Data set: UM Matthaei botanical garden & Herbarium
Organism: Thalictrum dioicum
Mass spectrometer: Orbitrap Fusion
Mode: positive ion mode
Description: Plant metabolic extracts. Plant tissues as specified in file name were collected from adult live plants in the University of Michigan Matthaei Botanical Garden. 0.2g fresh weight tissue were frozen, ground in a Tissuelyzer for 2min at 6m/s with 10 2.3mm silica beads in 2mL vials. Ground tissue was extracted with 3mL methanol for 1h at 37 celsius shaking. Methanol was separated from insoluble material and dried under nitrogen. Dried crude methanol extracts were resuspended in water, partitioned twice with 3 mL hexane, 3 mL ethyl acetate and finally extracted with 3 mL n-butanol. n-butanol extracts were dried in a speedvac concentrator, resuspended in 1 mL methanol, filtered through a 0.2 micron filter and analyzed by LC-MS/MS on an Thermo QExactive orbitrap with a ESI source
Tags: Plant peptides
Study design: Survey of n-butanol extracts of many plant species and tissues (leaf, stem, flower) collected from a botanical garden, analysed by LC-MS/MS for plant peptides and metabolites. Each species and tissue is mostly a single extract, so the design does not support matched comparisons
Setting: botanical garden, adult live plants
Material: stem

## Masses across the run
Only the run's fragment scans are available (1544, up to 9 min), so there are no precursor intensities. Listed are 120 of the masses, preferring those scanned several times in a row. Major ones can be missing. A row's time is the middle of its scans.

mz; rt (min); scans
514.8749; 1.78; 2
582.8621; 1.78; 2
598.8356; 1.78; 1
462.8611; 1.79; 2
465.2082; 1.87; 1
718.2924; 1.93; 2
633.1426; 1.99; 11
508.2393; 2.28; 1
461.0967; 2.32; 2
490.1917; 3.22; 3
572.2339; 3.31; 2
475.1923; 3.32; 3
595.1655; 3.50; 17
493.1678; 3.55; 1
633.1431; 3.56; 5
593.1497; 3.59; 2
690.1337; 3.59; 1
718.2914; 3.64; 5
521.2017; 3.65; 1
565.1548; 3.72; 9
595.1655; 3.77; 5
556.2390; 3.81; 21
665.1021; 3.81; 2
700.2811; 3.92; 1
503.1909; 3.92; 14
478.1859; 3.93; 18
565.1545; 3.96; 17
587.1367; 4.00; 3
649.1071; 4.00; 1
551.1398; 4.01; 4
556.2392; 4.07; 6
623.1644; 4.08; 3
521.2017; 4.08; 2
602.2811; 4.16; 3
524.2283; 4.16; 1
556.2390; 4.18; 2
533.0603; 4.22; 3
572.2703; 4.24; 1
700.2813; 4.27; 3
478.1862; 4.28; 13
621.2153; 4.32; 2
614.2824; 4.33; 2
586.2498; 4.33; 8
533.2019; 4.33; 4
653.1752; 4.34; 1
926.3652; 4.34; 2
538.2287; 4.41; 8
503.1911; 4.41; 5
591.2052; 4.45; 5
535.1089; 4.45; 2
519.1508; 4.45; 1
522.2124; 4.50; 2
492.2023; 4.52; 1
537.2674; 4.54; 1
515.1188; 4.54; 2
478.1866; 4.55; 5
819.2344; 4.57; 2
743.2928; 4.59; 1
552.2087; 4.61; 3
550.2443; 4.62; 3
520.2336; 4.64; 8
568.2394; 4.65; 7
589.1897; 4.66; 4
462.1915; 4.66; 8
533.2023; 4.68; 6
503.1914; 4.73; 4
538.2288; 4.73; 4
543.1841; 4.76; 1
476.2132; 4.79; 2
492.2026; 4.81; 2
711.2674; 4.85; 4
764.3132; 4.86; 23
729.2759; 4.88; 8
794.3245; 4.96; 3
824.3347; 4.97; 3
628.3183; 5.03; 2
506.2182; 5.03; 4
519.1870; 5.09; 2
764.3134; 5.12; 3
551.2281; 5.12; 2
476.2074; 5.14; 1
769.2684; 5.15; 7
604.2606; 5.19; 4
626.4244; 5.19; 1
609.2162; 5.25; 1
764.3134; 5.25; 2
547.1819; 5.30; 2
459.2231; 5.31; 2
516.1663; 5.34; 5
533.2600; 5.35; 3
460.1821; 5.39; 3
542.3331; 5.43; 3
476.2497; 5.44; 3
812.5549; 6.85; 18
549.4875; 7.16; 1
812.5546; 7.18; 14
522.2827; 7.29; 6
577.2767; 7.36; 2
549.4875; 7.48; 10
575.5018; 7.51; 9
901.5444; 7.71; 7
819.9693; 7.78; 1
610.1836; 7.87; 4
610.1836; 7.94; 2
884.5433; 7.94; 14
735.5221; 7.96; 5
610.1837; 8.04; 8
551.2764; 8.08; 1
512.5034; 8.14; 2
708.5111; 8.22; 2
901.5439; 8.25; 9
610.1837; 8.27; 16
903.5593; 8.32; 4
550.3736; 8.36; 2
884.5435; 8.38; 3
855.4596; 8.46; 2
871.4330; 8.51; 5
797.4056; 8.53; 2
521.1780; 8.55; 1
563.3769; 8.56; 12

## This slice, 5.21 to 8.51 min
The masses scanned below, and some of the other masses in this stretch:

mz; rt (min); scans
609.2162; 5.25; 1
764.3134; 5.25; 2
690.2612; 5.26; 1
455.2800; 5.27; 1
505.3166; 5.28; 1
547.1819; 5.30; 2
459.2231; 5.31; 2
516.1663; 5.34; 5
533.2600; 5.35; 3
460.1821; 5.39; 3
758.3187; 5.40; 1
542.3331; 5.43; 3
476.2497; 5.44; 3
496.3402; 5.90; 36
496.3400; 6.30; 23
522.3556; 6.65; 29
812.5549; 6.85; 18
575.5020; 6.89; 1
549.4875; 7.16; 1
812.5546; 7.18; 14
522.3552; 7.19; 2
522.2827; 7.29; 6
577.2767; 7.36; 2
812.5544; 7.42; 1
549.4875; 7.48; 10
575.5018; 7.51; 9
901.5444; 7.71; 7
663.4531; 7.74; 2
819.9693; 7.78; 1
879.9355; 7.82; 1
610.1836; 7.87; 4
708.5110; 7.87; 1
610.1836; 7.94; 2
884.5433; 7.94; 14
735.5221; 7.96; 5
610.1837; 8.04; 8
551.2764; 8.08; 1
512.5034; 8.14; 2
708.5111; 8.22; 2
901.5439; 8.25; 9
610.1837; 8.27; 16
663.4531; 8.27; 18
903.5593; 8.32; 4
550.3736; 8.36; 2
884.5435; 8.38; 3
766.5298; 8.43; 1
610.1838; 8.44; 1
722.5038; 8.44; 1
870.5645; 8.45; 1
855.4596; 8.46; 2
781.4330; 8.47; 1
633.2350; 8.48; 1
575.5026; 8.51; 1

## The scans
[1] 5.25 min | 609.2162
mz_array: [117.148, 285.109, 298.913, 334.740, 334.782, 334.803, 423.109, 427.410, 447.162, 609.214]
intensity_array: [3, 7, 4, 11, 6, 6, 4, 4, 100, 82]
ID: C27H38NaO14+; most likely C27H38O14 as [M+Na]+. No structure assigned. Another ion of the same compound would help confirm this. Estimated probability 0.92.
Assigned peaks:
- 285.109: C15H18NaO4+
- 447.162: C21H28NaO9+
- 609.214: C27H38NaO14+ precursor

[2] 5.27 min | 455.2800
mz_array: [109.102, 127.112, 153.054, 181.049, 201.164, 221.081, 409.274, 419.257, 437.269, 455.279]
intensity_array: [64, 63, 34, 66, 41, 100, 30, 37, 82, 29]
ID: Tentative composition C28H39O5+. Estimated probability 0.80.
Assigned peaks:
- 109.102: C8H13+
- 127.112: C8H15O+
- 153.054: C8H9O3+
- 181.049: C9H9O4+
- 201.164: C15H21+
- 221.081: C12H13O4+
- 409.274: C27H37O3+ (loss of CH2O2)
- 437.269: C28H37O4+ (loss of H2O)
- 455.279: C28H39O5+ precursor

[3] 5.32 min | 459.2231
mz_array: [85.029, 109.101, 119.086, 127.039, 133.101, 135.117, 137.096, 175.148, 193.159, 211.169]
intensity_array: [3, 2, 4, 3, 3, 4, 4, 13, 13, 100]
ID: Composition C22H35O10+; not identified further. Estimated probability 1.00. Class: Fatty Acyls.
Assigned peaks:
- 135.117: C10H15+
- 137.096: C9H13O+
- 175.148: C13H19+
- 193.159: C13H21O+
- 211.169: C13H23O2+

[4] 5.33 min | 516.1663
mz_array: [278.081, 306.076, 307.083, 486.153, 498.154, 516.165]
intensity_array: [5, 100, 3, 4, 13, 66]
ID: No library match. Candidate ion formulas, none certain: C29H26NO8+, score 0.75. Assuming C29H26NO8+: fragments: 498.154 C29H24NO7+, 306.076 C18H12NO4+, 278.081 C17H12NO3+.

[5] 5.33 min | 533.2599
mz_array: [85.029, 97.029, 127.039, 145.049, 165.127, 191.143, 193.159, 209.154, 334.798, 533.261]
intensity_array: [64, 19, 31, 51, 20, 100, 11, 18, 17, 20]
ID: Composition C25H41O12+; not identified further. Estimated probability 0.98.
Assigned peaks:
- 85.029: C4H5O2+
- 97.029: C5H5O2+
- 127.039: C6H7O3+
- 145.049: C6H9O4+
- 165.127: C11H17O+
- 191.143: C13H19O+
- 193.159: C13H21O+
- 209.154: C13H21O2+
- 533.261: C25H41O12+ precursor

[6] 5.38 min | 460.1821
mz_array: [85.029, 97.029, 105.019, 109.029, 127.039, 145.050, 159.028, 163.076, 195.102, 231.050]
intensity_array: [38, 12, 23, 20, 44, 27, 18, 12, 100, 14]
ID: C20H30NO11+; most likely C20H26O11 as [M+NH4]+. No structure assigned. Estimated probability 0.98.
Assigned peaks:
- 85.029: C4H5O2+
- 97.029: C5H5O2+
- 105.019: C3H5O4+
- 109.029: C6H5O2+
- 127.039: C6H7O3+
- 145.050: C6H9O4+
- 159.028: C6H7O5+
- 163.076: C10H11O2+
- 195.102: C11H15O3+
- 231.050: C9H11O7+
Structure candidates for C20H26O11 [M+NH4]+, most likely first:
- C=CCc1cc(OC)c(OC2OC(COC(=O)CC(=O)O)C(O)C(O)C2O)c(OC)c1 (in silico), p=0.11
- not listed, p=0.89

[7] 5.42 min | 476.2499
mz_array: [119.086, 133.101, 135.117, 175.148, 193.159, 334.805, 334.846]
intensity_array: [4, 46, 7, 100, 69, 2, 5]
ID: C22H38NO10+; most likely C22H34O10 as [M+NH4]+. No structure assigned. Estimated probability 0.95.
Assigned peaks:
- 133.101: C10H13+
- 135.117: C10H15+
- 175.148: C13H19+
- 193.159: C13H21O+
Structure candidates for C22H34O10 [M+NH4]+, most likely first:
- CC1=CC(=O)CC(C)(C)C1CCC(C)OC1OC(COC(=O)CC(=O)O)C(O)C(O)C1O, p=0.26
- not listed, p=0.74

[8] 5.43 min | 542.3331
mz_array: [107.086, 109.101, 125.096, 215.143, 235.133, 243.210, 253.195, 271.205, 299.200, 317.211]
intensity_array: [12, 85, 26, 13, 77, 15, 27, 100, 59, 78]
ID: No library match. Candidate ion formulas, none certain: C28H48NO9+, score 0.35. Small ions: 125.096 C8H13O+, 109.101 C8H13+, 107.086 C8H11+.

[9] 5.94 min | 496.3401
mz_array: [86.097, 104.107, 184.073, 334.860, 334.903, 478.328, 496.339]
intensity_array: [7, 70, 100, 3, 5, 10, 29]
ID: lysophosphatidylcholine; LPC 16:0; C24H50NO7P; [M+H]+.
Assigned peaks:
- 86.097: C5H12N+
- 104.107: C5H14NO+
- 184.073: C5H15NO4P+
- 496.339: C24H51NO7P+ precursor

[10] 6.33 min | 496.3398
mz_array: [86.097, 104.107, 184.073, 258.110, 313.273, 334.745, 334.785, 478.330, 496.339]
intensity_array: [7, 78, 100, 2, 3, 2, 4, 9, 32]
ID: Lipid: LPC 16:0 (C24H50NO7P, [M+H]+).
Assigned peaks:
- 86.097: C5H12N+
- 104.107: C5H14NO+
- 184.073: C5H15NO4P+
- 478.330: C24H49NO6P+ (loss of H2O)
- 496.339: C24H51NO7P+ precursor

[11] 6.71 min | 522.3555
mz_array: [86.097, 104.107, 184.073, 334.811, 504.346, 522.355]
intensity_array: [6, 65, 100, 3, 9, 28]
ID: Fragments are those of a lysophosphatidylcholine. Mass fits LPC 18:1, C26H52NO7P, as [M+H]+. The chain is known only by its carbons and double bonds.
Assigned peaks:
- 86.097: C5H12N+
- 104.107: C5H14NO+
- 184.073: C5H15NO4P+
- 504.346: C26H51NO6P+ (loss of H2O)
- 522.355: C26H53NO7P+ precursor

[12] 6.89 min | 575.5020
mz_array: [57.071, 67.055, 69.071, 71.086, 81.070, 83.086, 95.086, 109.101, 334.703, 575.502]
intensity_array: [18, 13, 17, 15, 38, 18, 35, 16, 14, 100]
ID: C37H67O4+; most likely C37H68O5 as [M+H-H2O]+. No structure assigned. Estimated probability 0.90. Class: Glycerolipids.
Assigned peaks:
- 57.071: C4H9+
- 67.055: C5H7+
- 69.071: C5H9+
- 71.086: C5H11+
- 81.070: C6H9+
- 83.086: C6H11+
- 95.086: C7H11+
- 109.101: C8H13+
- 575.502: C37H67O4+ precursor

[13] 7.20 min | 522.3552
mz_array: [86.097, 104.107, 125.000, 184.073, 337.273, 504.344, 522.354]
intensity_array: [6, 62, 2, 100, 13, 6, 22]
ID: [M+H]+ of LPC 18:1, C26H52NO7P (rule-based lipid annotation).
Assigned peaks:
- 86.097: C5H12N+
- 104.107: C5H14NO+
- 184.073: C5H15NO4P+
- 337.273: C21H37O3+
- 504.344: C26H51NO6P+ (loss of H2O)
- 522.354: C26H53NO7P+ precursor

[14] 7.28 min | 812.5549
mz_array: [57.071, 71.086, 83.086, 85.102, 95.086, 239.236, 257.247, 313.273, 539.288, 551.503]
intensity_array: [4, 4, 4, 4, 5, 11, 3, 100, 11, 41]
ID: SQDG 16:0_16:0, C41H78O12S, [M+NH4]+; sulfoquinovosyldiacylglycerol by its class-specific fragments.
Assigned peaks:
- 95.086: C7H11+
- 239.236: C16H31O+
- 313.273: C19H37O3+
- 539.288: C25H47O10S+
- 551.503: C35H67O4+

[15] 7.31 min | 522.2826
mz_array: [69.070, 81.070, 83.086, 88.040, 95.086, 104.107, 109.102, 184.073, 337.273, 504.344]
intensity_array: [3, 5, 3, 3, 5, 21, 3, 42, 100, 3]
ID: C24H45NO9P+; most likely C24H44NO9P as [M+H]+. No structure assigned. Estimated probability 0.95. Class: Glycerophospholipids.
Assigned peaks:
- 81.070: C6H9+
- 95.086: C7H11+
- 104.107: C5H14NO+
- 184.073: C5H15NO4P+
- 337.273: C21H37O3+

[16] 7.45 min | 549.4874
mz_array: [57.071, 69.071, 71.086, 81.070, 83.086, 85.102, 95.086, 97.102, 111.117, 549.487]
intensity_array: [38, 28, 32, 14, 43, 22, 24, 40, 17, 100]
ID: Composition C35H65O4+; not identified further. Estimated probability 0.97.
Assigned peaks:
- 57.071: C4H9+
- 69.071: C5H9+
- 71.086: C5H11+
- 81.070: C6H9+
- 83.086: C6H11+
- 85.102: C6H13+
- 95.086: C7H11+
- 97.102: C7H13+
- 111.117: C8H15+
- 549.487: C35H65O4+ precursor

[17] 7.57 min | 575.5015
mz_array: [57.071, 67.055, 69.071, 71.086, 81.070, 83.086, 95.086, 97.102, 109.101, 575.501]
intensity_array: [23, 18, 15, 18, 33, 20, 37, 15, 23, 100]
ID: C37H67O4+; most likely C37H68O5 as [M+H-H2O]+. No structure assigned. Estimated probability 0.95.
Assigned peaks:
- 57.071: C4H9+
- 67.055: C5H7+
- 69.071: C5H9+
- 71.086: C5H11+
- 81.070: C6H9+
- 83.086: C6H11+
- 95.086: C7H11+
- 97.102: C7H13+
- 109.101: C8H13+
- 575.501: C37H67O4+ precursor

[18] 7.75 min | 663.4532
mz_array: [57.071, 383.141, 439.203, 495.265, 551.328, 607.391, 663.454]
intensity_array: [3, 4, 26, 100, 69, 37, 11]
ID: Neutral formula C42H63O4P ([M+H]+); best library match Tris(2,4-di-tert-butylphenyl)phosphate, SMILES CC(C)(C)c1ccc(OP(=O)(Oc2ccc(C(C)(C)C)cc2C(C)(C)C)Oc2ccc(C(C)(C)C)cc2C(C)(C)C)c(C(C)(C)C)c1.
Assigned peaks:
- 383.141: C22H24O4P+
- 439.203: C26H32O4P+
- 495.265: C30H40O4P+
- 551.328: C34H48O4P+
- 607.391: C38H56O4P+ (loss of C4H8)
- 663.454: C42H64O4P+ precursor

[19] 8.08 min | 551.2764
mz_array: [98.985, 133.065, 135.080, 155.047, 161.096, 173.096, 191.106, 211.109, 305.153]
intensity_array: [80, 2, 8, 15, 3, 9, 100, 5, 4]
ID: C29H44O8P+; most likely C29H43O8P as [M+H]+. No structure assigned. Estimated probability 0.91.
Assigned peaks:
- 98.985: H4O4P+
- 135.080: C9H11O+
- 155.047: C4H12O4P+
- 173.096: C12H13O+
- 191.106: C12H15O2+
- 211.109: C8H20O4P+
Structure candidates for C29H43O8P [M+H]+, most likely first:
- CCCCOP(=O)(OCCCC)OCC(O)COc1ccc(C(C)(C)c2ccc(OCC3CO3)cc2)cc1 (in silico), p=0.20
- not listed, p=0.80

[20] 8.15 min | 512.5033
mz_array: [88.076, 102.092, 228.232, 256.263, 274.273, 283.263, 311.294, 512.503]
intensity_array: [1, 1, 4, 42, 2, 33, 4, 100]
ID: Composition C32H66NO3+; not identified further. Estimated probability 0.99.
Assigned peaks:
- 228.232: C14H30NO+
- 256.263: C16H34NO+
- 283.263: C18H35O2+
- 311.294: C20H39O2+
- 512.503: C32H66NO3+ precursor

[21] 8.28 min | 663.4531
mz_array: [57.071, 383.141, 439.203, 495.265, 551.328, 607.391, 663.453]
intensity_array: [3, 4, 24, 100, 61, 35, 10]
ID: C42H63O4P, seen as [M+H]+. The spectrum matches Tris(2,4-di-tert-butylphenyl)phosphate, CC(C)(C)c1ccc(OP(=O)(Oc2ccc(C(C)(C)C)cc2C(C)(C)C)Oc2ccc(C(C)(C)C)cc2C(C)(C)C)c(C(C)(C)C)c1 (MSI level 2).
Assigned peaks:
- 383.141: C22H24O4P+
- 439.203: C26H32O4P+
- 495.265: C30H40O4P+
- 551.328: C34H48O4P+
- 607.391: C38H56O4P+ (loss of C4H8)
- 663.453: C42H64O4P+ precursor

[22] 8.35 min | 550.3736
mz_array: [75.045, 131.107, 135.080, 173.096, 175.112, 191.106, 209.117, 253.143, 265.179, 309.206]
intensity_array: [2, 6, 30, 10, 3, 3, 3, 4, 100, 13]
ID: Composition C31H52NO7+; not identified further. Estimated probability 1.00.
Assigned peaks:
- 131.107: C7H15O2+
- 135.080: C9H11O+
- 173.096: C12H13O+
- 253.143: C14H21O4+
- 265.179: C16H25O3+
- 309.206: C18H29O4+

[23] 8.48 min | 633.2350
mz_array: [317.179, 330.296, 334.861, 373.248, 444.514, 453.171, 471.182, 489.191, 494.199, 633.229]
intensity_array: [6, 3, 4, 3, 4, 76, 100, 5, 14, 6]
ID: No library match. Formula: undetermined. Neutral losses: C6H10O5 to 471.182, C6H12O6 to 453.171.

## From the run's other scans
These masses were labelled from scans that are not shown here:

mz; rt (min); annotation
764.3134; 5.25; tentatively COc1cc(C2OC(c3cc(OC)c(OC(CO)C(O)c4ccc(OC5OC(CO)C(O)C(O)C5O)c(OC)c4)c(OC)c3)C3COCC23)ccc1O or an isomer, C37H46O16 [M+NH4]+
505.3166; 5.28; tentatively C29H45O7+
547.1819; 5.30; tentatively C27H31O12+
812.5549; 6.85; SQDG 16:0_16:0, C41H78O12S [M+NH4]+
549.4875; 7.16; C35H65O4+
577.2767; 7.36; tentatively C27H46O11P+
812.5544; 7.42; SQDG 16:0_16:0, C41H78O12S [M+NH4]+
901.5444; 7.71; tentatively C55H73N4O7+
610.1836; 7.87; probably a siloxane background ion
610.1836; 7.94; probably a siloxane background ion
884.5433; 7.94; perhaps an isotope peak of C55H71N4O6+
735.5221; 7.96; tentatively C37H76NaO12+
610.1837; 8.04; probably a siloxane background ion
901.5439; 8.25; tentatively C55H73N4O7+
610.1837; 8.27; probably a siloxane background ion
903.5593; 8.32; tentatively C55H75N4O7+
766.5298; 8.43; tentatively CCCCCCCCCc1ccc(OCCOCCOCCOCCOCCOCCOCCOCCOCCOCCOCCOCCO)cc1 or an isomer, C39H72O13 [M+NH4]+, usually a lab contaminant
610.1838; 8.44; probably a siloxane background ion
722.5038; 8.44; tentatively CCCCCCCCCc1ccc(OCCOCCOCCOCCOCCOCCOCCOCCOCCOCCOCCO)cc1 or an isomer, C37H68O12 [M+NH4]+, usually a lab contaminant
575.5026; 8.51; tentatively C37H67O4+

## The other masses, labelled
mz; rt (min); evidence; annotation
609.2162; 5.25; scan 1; probably C27H38O14 [M+Na]+
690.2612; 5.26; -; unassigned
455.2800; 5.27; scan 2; tentatively C28H39O5+
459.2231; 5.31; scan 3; C22H35O10+
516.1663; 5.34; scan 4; unassigned
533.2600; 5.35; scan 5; C25H41O12+
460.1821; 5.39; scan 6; probably C20H26O11 [M+NH4]+
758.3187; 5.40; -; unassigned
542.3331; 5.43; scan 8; unassigned
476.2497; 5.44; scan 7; probably C22H34O10 [M+NH4]+
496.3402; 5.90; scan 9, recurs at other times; LPC 16:0, C24H50NO7P [M+H]+ (perhaps background, or a peak's tail)
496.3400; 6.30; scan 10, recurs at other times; LPC 16:0, C24H50NO7P [M+H]+ (perhaps background, or a peak's tail)
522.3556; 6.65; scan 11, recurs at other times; LPC 18:1, C26H52NO7P [M+H]+ (perhaps background, or a peak's tail)
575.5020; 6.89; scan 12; probably C37H68O5 [M+H-H2O]+
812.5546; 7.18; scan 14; SQDG 16:0_16:0, C41H78O12S [M+NH4]+
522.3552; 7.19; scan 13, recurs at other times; LPC 18:1, C26H52NO7P [M+H]+ (perhaps background, or a peak's tail)
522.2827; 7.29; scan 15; probably C24H44NO9P [M+H]+
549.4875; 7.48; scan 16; C35H65O4+
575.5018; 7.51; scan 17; probably C37H68O5 [M+H-H2O]+
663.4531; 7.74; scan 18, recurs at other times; putatively Tris(2,4-di-tert-butylphenyl)phosphate, C42H63O4P [M+H]+, usually a lab contaminant (perhaps background, or a peak's tail)
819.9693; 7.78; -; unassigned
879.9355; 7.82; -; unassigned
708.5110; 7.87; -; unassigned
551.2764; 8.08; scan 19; probably C29H43O8P [M+H]+
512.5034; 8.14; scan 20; C32H66NO3+
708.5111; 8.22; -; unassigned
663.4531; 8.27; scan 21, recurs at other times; putatively Tris(2,4-di-tert-butylphenyl)phosphate, C42H63O4P [M+H]+, usually a lab contaminant (perhaps background, or a peak's tail)
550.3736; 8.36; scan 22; C31H52NO7+
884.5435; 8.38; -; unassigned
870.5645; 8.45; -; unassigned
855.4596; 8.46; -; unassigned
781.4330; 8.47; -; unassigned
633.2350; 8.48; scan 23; unassigned